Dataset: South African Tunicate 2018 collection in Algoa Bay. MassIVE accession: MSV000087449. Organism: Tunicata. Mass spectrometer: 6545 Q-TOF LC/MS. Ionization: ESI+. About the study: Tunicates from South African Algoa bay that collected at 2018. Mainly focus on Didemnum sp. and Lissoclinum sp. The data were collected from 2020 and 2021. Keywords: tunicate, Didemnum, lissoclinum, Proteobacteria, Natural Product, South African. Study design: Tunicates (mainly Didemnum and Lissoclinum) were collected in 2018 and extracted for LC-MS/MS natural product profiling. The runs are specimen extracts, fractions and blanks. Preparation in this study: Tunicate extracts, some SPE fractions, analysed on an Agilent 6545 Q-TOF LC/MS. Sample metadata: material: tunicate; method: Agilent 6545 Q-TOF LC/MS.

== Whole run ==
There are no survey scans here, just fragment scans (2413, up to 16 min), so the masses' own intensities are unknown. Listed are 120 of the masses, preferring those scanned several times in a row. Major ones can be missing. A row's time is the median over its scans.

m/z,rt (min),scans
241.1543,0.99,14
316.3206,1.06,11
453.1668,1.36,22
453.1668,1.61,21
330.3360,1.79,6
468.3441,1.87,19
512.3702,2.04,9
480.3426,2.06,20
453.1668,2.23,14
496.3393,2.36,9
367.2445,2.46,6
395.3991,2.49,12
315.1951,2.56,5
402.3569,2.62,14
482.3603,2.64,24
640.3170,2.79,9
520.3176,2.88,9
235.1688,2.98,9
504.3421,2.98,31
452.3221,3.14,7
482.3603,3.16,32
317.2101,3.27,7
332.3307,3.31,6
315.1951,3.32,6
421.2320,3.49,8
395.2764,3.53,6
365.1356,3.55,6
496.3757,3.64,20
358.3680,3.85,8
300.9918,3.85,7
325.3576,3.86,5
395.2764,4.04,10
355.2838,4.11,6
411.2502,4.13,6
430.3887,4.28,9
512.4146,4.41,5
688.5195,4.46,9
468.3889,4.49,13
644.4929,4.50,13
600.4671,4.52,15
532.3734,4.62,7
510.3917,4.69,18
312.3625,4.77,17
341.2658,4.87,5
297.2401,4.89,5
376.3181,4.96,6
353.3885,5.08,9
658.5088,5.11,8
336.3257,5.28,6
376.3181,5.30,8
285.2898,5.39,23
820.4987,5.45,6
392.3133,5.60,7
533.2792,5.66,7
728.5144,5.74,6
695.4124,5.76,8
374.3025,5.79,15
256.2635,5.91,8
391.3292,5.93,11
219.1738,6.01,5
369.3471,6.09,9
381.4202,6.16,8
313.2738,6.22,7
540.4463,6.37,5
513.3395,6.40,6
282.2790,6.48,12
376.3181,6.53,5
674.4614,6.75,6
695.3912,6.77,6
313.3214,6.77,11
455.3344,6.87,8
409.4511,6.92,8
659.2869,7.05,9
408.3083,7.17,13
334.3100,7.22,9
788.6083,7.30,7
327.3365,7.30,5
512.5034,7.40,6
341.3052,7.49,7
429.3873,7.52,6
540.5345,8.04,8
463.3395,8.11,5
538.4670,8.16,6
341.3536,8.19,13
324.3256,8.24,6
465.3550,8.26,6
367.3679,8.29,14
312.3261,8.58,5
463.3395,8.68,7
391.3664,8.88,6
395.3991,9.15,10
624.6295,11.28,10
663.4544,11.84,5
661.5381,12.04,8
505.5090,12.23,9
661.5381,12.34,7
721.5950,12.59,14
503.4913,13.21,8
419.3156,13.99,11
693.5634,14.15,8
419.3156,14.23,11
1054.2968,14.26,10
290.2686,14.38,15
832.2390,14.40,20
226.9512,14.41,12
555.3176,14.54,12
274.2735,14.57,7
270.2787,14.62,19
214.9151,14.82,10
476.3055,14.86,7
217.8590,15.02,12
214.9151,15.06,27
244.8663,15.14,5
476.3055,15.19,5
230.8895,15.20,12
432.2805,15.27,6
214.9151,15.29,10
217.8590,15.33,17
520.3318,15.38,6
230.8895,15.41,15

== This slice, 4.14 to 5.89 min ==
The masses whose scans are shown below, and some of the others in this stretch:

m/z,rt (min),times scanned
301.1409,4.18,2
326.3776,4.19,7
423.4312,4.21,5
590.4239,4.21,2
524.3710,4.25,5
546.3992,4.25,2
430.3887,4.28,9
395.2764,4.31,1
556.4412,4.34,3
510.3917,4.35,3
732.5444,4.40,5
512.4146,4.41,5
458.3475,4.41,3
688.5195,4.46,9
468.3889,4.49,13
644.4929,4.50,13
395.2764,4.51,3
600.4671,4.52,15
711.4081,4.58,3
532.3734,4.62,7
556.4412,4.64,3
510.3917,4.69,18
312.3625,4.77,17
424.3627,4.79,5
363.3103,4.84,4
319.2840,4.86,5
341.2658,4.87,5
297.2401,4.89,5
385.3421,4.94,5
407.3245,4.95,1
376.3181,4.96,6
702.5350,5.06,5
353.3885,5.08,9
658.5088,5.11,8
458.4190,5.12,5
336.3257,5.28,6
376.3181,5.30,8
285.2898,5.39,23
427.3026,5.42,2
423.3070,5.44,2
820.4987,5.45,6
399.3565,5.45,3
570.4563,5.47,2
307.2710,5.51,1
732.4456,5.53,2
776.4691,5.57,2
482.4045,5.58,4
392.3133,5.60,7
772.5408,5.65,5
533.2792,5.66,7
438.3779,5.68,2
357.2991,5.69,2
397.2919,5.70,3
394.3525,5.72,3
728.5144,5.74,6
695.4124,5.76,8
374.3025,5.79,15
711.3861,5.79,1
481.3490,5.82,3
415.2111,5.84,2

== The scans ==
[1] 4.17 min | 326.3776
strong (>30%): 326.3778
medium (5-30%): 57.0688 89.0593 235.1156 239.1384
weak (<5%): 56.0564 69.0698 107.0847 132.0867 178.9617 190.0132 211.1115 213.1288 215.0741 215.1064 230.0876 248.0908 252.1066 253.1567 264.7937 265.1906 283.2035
Ion formula probably C22H48N+. A better scan would help confirm this.

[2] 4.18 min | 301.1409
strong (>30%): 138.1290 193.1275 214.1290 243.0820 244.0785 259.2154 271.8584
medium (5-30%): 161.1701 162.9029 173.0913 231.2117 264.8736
Ion formula probably C16H22NaO4+. A better scan would help confirm this. Much of the strong signal is not assigned to this ion.

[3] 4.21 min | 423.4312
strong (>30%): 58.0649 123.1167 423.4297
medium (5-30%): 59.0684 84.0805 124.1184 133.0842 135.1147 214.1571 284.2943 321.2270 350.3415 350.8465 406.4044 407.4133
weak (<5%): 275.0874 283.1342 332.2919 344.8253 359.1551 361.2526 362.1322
Ion C27H55N2O+, likely [M+H]+ of C27H54N2O; structure open. (p = 0.92).
Ranked candidates for C27H54N2O [M+H]+:
  N-(2,2,6,6-tetramethylpiperidin-4-yl)octadecanamide, CCCCCCCCCCCCCCCCCC(=O)NC1CC(C)(C)NC(C)(C)C1, p=0.38
  none of these, p=0.62
Annotated peaks:
  423.4297: C27H55N2O+ (precursor)
  406.4044: C27H52NO+
  350.3415: C23H44NO+
  284.2943: C18H38NO+
  123.1167: C9H15+
  84.0805: C5H10N+
  58.0649: C3H8N+

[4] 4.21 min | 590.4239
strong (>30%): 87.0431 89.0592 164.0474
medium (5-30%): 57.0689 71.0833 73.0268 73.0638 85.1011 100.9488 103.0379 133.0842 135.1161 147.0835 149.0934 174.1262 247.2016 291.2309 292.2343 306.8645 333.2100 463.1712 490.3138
[M+NH4]+ of C31H56O9; best candidate, uncertain: CCCCCCCCCc1ccc(OCCOCCOCCOCCOCCOCCOCCOCCO)cc1. (p = 0.68). Likely class: Phenol ethers.
Ranked candidates for C31H56O9 [M+NH4]+:
  CCCCCCCCCc1ccc(OCCOCCOCCOCCOCCOCCOCCOCCO)cc1, p=0.68
  none of these, p=0.32
Annotated peaks:
  291.2309: C19H31O2+
  164.0474: C9H8O3+•
  135.1161: C10H15+
  103.0379: C4H7O3+
  87.0431: C4H7O2+
  85.1011: C6H13+
  73.0638: C4H9O+
  57.0689: C4H9+

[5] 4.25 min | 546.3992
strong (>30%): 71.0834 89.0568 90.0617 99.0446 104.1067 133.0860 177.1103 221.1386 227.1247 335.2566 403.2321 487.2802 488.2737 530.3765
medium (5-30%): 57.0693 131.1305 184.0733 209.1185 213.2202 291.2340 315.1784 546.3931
Ion formula probably C29H56NO8+.

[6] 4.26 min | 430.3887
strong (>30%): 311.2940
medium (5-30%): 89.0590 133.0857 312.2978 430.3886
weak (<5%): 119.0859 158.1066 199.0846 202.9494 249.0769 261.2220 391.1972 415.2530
Ion formula probably C25H52NO4+. A better scan would help confirm this. (p = 0.76).
Annotated peaks:
  430.3886: C25H52NO4+ (precursor)
  311.2940: C20H39O2+

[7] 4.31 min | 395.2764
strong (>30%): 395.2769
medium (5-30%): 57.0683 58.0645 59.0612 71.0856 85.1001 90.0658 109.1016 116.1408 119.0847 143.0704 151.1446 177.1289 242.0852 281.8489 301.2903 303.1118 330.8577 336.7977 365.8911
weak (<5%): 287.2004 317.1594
By mass alone: 143.0704 C7H11O3+, 119.0847 C9H11+, 109.1016 C8H13+, 71.0856 C5H11+, 59.0612 C2H7N2+, 58.0645 C3H8N+.

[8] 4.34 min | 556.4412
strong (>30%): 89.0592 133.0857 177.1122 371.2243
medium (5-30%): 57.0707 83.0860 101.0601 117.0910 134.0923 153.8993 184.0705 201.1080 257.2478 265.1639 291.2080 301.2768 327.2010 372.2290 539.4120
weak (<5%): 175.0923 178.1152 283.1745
[M+NH4]+ of C28H58O9; probably Octaethylene glycol monododecyl ether, CCCCCCCCCCCCOCCOCCOCCOCCOCCOCCOCCOCCO or a near isomer. (p = 0.71). Likely class: Organooxygen compounds.
Annotated peaks:
  539.4120: C28H59O9+
  327.2010: C14H31O8+
  265.1639: C12H25O6+
  257.2478: C16H33O2+
  177.1122: C8H17O4+
  133.0857: C6H13O3+
  117.0910: C6H13O2+
  101.0601: C5H9O2+
  89.0592: C4H9O2+
  83.0860: C6H11+
  57.0707: C4H9+

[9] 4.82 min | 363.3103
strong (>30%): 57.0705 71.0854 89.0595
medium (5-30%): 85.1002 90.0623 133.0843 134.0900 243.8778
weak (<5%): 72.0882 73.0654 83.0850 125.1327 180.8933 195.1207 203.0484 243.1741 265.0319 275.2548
Level 3: C20H42O5 | [M+H]+ | 3,6,9,12-Tetraoxatetracosan-1-ol or isomer | CCCCCCCCCCCCOCCOCCOCCOCCO Branching and double-bond position are not determined by this spectrum.
Annotated peaks:
  85.1002: C6H13+
  83.0850: C6H11+
  73.0654: C4H9O+
  71.0854: C5H11+
  57.0705: C4H9+

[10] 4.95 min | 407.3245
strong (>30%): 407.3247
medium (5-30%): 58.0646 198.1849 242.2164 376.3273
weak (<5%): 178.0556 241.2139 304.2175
Composition C22H44N2NaO3+; not identified further. Another ion of the same compound would help confirm this.

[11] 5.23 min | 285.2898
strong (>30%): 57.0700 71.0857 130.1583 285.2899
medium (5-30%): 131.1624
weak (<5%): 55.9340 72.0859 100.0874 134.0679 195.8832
Ion C17H37N2O+, likely [M+H]+ of C17H36N2O; structure open. (p = 0.99). Likely class: Organic carbonic acids and derivatives.
Ranked candidates for C17H36N2O [M+H]+:
  1,3-dioctylurea, CCCCCCCCNC(=O)NCCCCCCCC, p=0.17
  none of these, p=0.83
Annotated peaks:
  285.2899: C17H37N2O+ (precursor)
  130.1583: C8H20N+
  71.0857: C5H11+
  57.0700: C4H9+

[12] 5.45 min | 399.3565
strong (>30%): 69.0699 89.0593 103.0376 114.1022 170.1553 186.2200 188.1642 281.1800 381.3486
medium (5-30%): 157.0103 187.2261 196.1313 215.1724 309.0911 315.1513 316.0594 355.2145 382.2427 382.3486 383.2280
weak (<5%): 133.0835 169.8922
By mass alone: 114.1022 C5H12N3+, 89.0593 C4H9O2+, 69.0699 C5H9+.

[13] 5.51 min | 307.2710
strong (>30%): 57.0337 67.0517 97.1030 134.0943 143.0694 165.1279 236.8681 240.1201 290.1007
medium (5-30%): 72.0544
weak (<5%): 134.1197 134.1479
Composition C17H36N2NaO+; not identified further. Another ion of the same compound would help confirm this.

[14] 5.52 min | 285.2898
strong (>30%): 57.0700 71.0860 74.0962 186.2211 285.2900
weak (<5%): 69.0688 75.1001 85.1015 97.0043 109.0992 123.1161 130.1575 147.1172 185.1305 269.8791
Ion C17H37N2O+, likely [M+H]+ of C17H36N2O; structure open. (p = 0.99). Likely class: Organic carbonic acids and derivatives.
Ranked candidates for C17H36N2O [M+H]+:
  1-butyl-3-dodecylurea, CCCCCCCCCCCCNC(=O)NCCCC, p=0.19
  none of these, p=0.81
Annotated peaks:
  285.2900: C17H37N2O+ (precursor)
  186.2211: C12H28N+
  74.0962: C4H12N+
  71.0860: C5H11+
  57.0700: C4H9+

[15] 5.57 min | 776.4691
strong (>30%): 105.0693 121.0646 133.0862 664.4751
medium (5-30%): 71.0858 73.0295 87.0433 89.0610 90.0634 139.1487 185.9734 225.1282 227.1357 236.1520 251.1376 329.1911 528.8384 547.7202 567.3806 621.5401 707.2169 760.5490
By mass alone: 139.1487 C10H19+, 133.0862 C6H13O3+, 105.0693 C8H9+, 87.0433 C4H7O2+, 71.0858 C5H11+.

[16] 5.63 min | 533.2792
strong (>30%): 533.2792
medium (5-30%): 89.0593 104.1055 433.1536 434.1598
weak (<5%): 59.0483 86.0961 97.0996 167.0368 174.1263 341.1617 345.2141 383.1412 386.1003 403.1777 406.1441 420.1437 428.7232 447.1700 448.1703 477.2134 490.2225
Ion C35H37N2O3+, likely [M+H]+ of C35H36N2O3; structure open. (p = 0.94). Likely class: Benzopyrans.
Annotated peaks:
  533.2792: C35H37N2O3+ (precursor)
  490.2225: C32H30N2O3+•
  447.1700: C29H23N2O3+
  434.1598: C28H22N2O3+•
  433.1536: C28H21N2O3+
  406.1441: C27H20NO3+
  86.0961: C5H12N+
  59.0483: C3H7O+

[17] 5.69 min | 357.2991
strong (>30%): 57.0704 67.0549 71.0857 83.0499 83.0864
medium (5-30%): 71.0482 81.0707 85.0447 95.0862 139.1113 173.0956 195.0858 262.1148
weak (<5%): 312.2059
Composition C21H41O4+; not identified further. (p = 0.98).
Annotated peaks:
  139.1113: C9H15O+
  95.0862: C7H11+
  83.0864: C6H11+
  83.0499: C5H7O+
  81.0707: C6H9+
  71.0857: C5H11+
  71.0482: C4H7O+
  67.0549: C5H7+
  57.0704: C4H9+

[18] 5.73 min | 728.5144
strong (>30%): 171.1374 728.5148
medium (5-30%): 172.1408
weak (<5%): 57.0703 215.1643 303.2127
Ion C36H74NO13+, likely [M+NH4]+ of C36H70O13; structure open. (p = 0.96).
Ranked candidates for C36H70O13 [M+NH4]+:
  CCCCCCCC(=O)OCCOCCOCCOCCOCCOCCOCCOCCOCCOCCOC(=O)CCCCCCC, p=0.45
  CCCCCCCC(=O)OCCOCCOCCOCCOCCOCCOCCOCCOCCOCCOC(=O)C(CC)CCCC, p=0.15
  CCCCC(CC)C(=O)OCCOCCOCCOCCOCCOCCOCCOCCOCCOCCOC(=O)C(CC)CCCC, p=0.04
  none of these, p=0.36
Annotated peaks:
  728.5148: C36H74NO13+ (precursor)
  171.1374: C10H19O2+

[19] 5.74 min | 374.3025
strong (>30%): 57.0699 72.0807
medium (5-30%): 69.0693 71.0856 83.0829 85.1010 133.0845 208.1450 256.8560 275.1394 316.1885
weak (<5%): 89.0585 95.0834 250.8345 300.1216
Composition C22H41NNaO2+; not identified further. Another ion of the same compound would help confirm this. (p = 0.92).
Annotated peaks:
  85.1010: C6H13+
  72.0807: C4H10N+
  71.0856: C5H11+
  69.0693: C5H9+
  57.0699: C4H9+

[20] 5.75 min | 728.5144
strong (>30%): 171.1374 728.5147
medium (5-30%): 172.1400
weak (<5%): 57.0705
Ion C36H74NO13+, likely [M+NH4]+ of C36H70O13; structure open. (p = 0.97).
Ranked candidates for C36H70O13 [M+NH4]+:
  CCCCCCCC(=O)OCCOCCOCCOCCOCCOCCOCCOCCOCCOCCOC(=O)CCCCCCC, p=0.45
  CCCCCCCC(=O)OCCOCCOCCOCCOCCOCCOCCOCCOCCOCCOC(=O)C(CC)CCCC, p=0.15
  CCCCC(CC)C(=O)OCCOCCOCCOCCOCCOCCOCCOCCOCCOCCOC(=O)C(CC)CCCC, p=0.04
  none of these, p=0.36
Annotated peaks:
  728.5147: C36H74NO13+ (precursor)
  171.1374: C10H19O2+

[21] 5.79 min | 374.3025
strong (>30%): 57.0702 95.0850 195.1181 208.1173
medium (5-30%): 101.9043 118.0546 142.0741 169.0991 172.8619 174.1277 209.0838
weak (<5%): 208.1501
Composition C22H41NNaO2+; not identified further. Another ion of the same compound would help confirm this. (p = 0.98).
Annotated peaks:
  174.1277: C12H16N+
  95.0850: C7H11+
  57.0702: C4H9+

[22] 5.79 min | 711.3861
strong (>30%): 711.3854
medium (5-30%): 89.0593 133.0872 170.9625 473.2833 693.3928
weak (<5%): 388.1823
Ion formula probably C42H56NaO8+.

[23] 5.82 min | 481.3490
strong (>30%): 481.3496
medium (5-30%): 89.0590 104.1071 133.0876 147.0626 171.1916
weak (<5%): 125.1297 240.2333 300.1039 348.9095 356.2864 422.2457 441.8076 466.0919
By mass alone: 104.1071 C5H14NO+, 89.0590 C4H9O2+.

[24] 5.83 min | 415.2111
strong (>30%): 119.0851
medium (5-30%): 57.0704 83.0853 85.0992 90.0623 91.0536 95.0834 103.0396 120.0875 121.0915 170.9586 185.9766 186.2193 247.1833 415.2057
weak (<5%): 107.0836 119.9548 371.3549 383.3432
Composition C24H31O6+; not identified further. A better scan would help confirm this. (p = 0.93).
Annotated peaks:
  119.0851: C9H11+
  103.0396: C4H7O3+
  91.0536: C7H7+
  83.0853: C6H11+
  57.0704: C4H9+

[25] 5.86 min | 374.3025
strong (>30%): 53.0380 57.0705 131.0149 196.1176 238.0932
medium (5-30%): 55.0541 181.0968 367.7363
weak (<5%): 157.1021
Composition C22H41NNaO2+; not identified further. Another ion of the same compound would help confirm this. (p = 0.95).
Annotated peaks:
  57.0705: C4H9+
  55.0541: C4H7+
  53.0380: C4H5+

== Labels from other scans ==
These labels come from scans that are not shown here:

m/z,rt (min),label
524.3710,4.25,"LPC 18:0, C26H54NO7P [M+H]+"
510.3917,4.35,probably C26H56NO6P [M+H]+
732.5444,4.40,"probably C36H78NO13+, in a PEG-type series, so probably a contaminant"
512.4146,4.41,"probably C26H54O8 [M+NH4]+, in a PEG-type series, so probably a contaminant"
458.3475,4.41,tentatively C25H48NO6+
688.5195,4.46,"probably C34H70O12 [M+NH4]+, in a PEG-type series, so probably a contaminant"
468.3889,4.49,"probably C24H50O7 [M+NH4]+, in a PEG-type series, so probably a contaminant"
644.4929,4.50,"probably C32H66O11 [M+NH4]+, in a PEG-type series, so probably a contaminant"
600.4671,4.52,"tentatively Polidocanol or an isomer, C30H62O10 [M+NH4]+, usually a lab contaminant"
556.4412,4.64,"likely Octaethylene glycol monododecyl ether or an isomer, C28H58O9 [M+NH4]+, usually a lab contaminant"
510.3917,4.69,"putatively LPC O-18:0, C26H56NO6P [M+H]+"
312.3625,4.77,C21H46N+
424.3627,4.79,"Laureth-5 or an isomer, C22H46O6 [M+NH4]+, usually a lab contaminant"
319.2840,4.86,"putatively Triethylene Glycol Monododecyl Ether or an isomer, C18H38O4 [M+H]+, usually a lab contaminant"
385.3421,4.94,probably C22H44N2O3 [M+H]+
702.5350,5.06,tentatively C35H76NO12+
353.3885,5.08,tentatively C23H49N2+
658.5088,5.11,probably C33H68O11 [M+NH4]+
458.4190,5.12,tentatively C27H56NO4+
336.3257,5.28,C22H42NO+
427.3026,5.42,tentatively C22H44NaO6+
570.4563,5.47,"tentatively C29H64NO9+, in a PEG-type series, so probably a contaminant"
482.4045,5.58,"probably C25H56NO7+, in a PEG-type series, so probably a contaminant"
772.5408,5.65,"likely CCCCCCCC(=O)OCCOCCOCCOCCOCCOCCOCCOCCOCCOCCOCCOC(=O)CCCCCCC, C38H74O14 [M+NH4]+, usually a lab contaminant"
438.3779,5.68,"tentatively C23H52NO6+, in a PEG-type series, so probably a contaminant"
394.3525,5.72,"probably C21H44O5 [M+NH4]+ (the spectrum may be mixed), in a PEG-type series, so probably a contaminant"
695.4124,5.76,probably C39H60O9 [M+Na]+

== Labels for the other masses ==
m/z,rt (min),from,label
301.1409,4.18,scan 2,tentatively C16H22NaO4+ (the spectrum may be mixed)
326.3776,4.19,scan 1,tentatively C22H48N+
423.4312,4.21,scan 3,probably C27H54N2O [M+H]+
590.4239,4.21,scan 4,"tentatively CCCCCCCCCc1ccc(OCCOCCOCCOCCOCCOCCOCCOCCO)cc1, C31H56O9 [M+NH4]+, usually a lab contaminant"
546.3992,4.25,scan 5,tentatively C29H56NO8+
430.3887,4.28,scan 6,tentatively C25H52NO4+
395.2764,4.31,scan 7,unassigned
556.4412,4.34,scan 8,"likely Octaethylene glycol monododecyl ether or an isomer, C28H58O9 [M+NH4]+, usually a lab contaminant"
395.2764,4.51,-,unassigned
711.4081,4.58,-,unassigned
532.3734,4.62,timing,probably [M+Na]+ of the molecule that gives 510.3917 (putatively LPC O-18:0)
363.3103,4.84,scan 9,"tentatively 3,6,9,12-Tetraoxatetracosan-1-ol or an isomer, C20H42O5 [M+H]+, usually a lab contaminant"
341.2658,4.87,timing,"probably [M+Na]+ of the molecule that gives 319.2840 (putatively Triethylene Glycol Monododecyl Ether or an isomer), usually a lab contaminant"
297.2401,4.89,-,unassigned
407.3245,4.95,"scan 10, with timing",probably [M+Na]+ of the molecule that gives 385.3421 (C22H44N2O3)
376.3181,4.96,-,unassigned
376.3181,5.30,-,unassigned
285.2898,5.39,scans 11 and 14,probably C17H36N2O [M+H]+
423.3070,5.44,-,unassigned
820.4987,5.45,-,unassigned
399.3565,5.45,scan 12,unassigned
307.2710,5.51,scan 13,probably C17H36N2NaO+
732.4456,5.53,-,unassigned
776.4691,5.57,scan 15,unassigned
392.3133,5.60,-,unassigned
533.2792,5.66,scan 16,probably C35H36N2O3 [M+H]+
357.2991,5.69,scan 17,C21H41O4+
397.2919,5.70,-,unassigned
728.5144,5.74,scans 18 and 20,"probably C36H70O13 [M+NH4]+, in a PEG-type series, so probably a contaminant"
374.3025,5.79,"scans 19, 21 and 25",probably C22H41NNaO2+
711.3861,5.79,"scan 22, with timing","tentatively C42H56NaO8+, though it may just be [M+K]+ of the molecule that gives 695.4124 (C39H60O9)"
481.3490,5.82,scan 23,unassigned
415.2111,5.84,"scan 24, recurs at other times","probably C24H31O6+ (perhaps background, or a peak's tail)"

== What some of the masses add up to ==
- At 4.69 min, 2 masses probably come from one molecule, putatively LPC O-18:0 (C26H56NO6P): 510.3917 [M+H]+ and 532.3734 [M+Na]+.
- At 4.86 min, 2 masses probably come from one molecule, putatively Triethylene Glycol Monododecyl Ether or an isomer (C18H38O4), usually a lab contaminant: 319.2840 [M+H]+ and 341.2658 [M+Na]+.
- At 4.94 min, 2 masses probably come from one molecule, C22H44N2O3: 385.3421 [M+H]+ and 407.3245 [M+Na]+.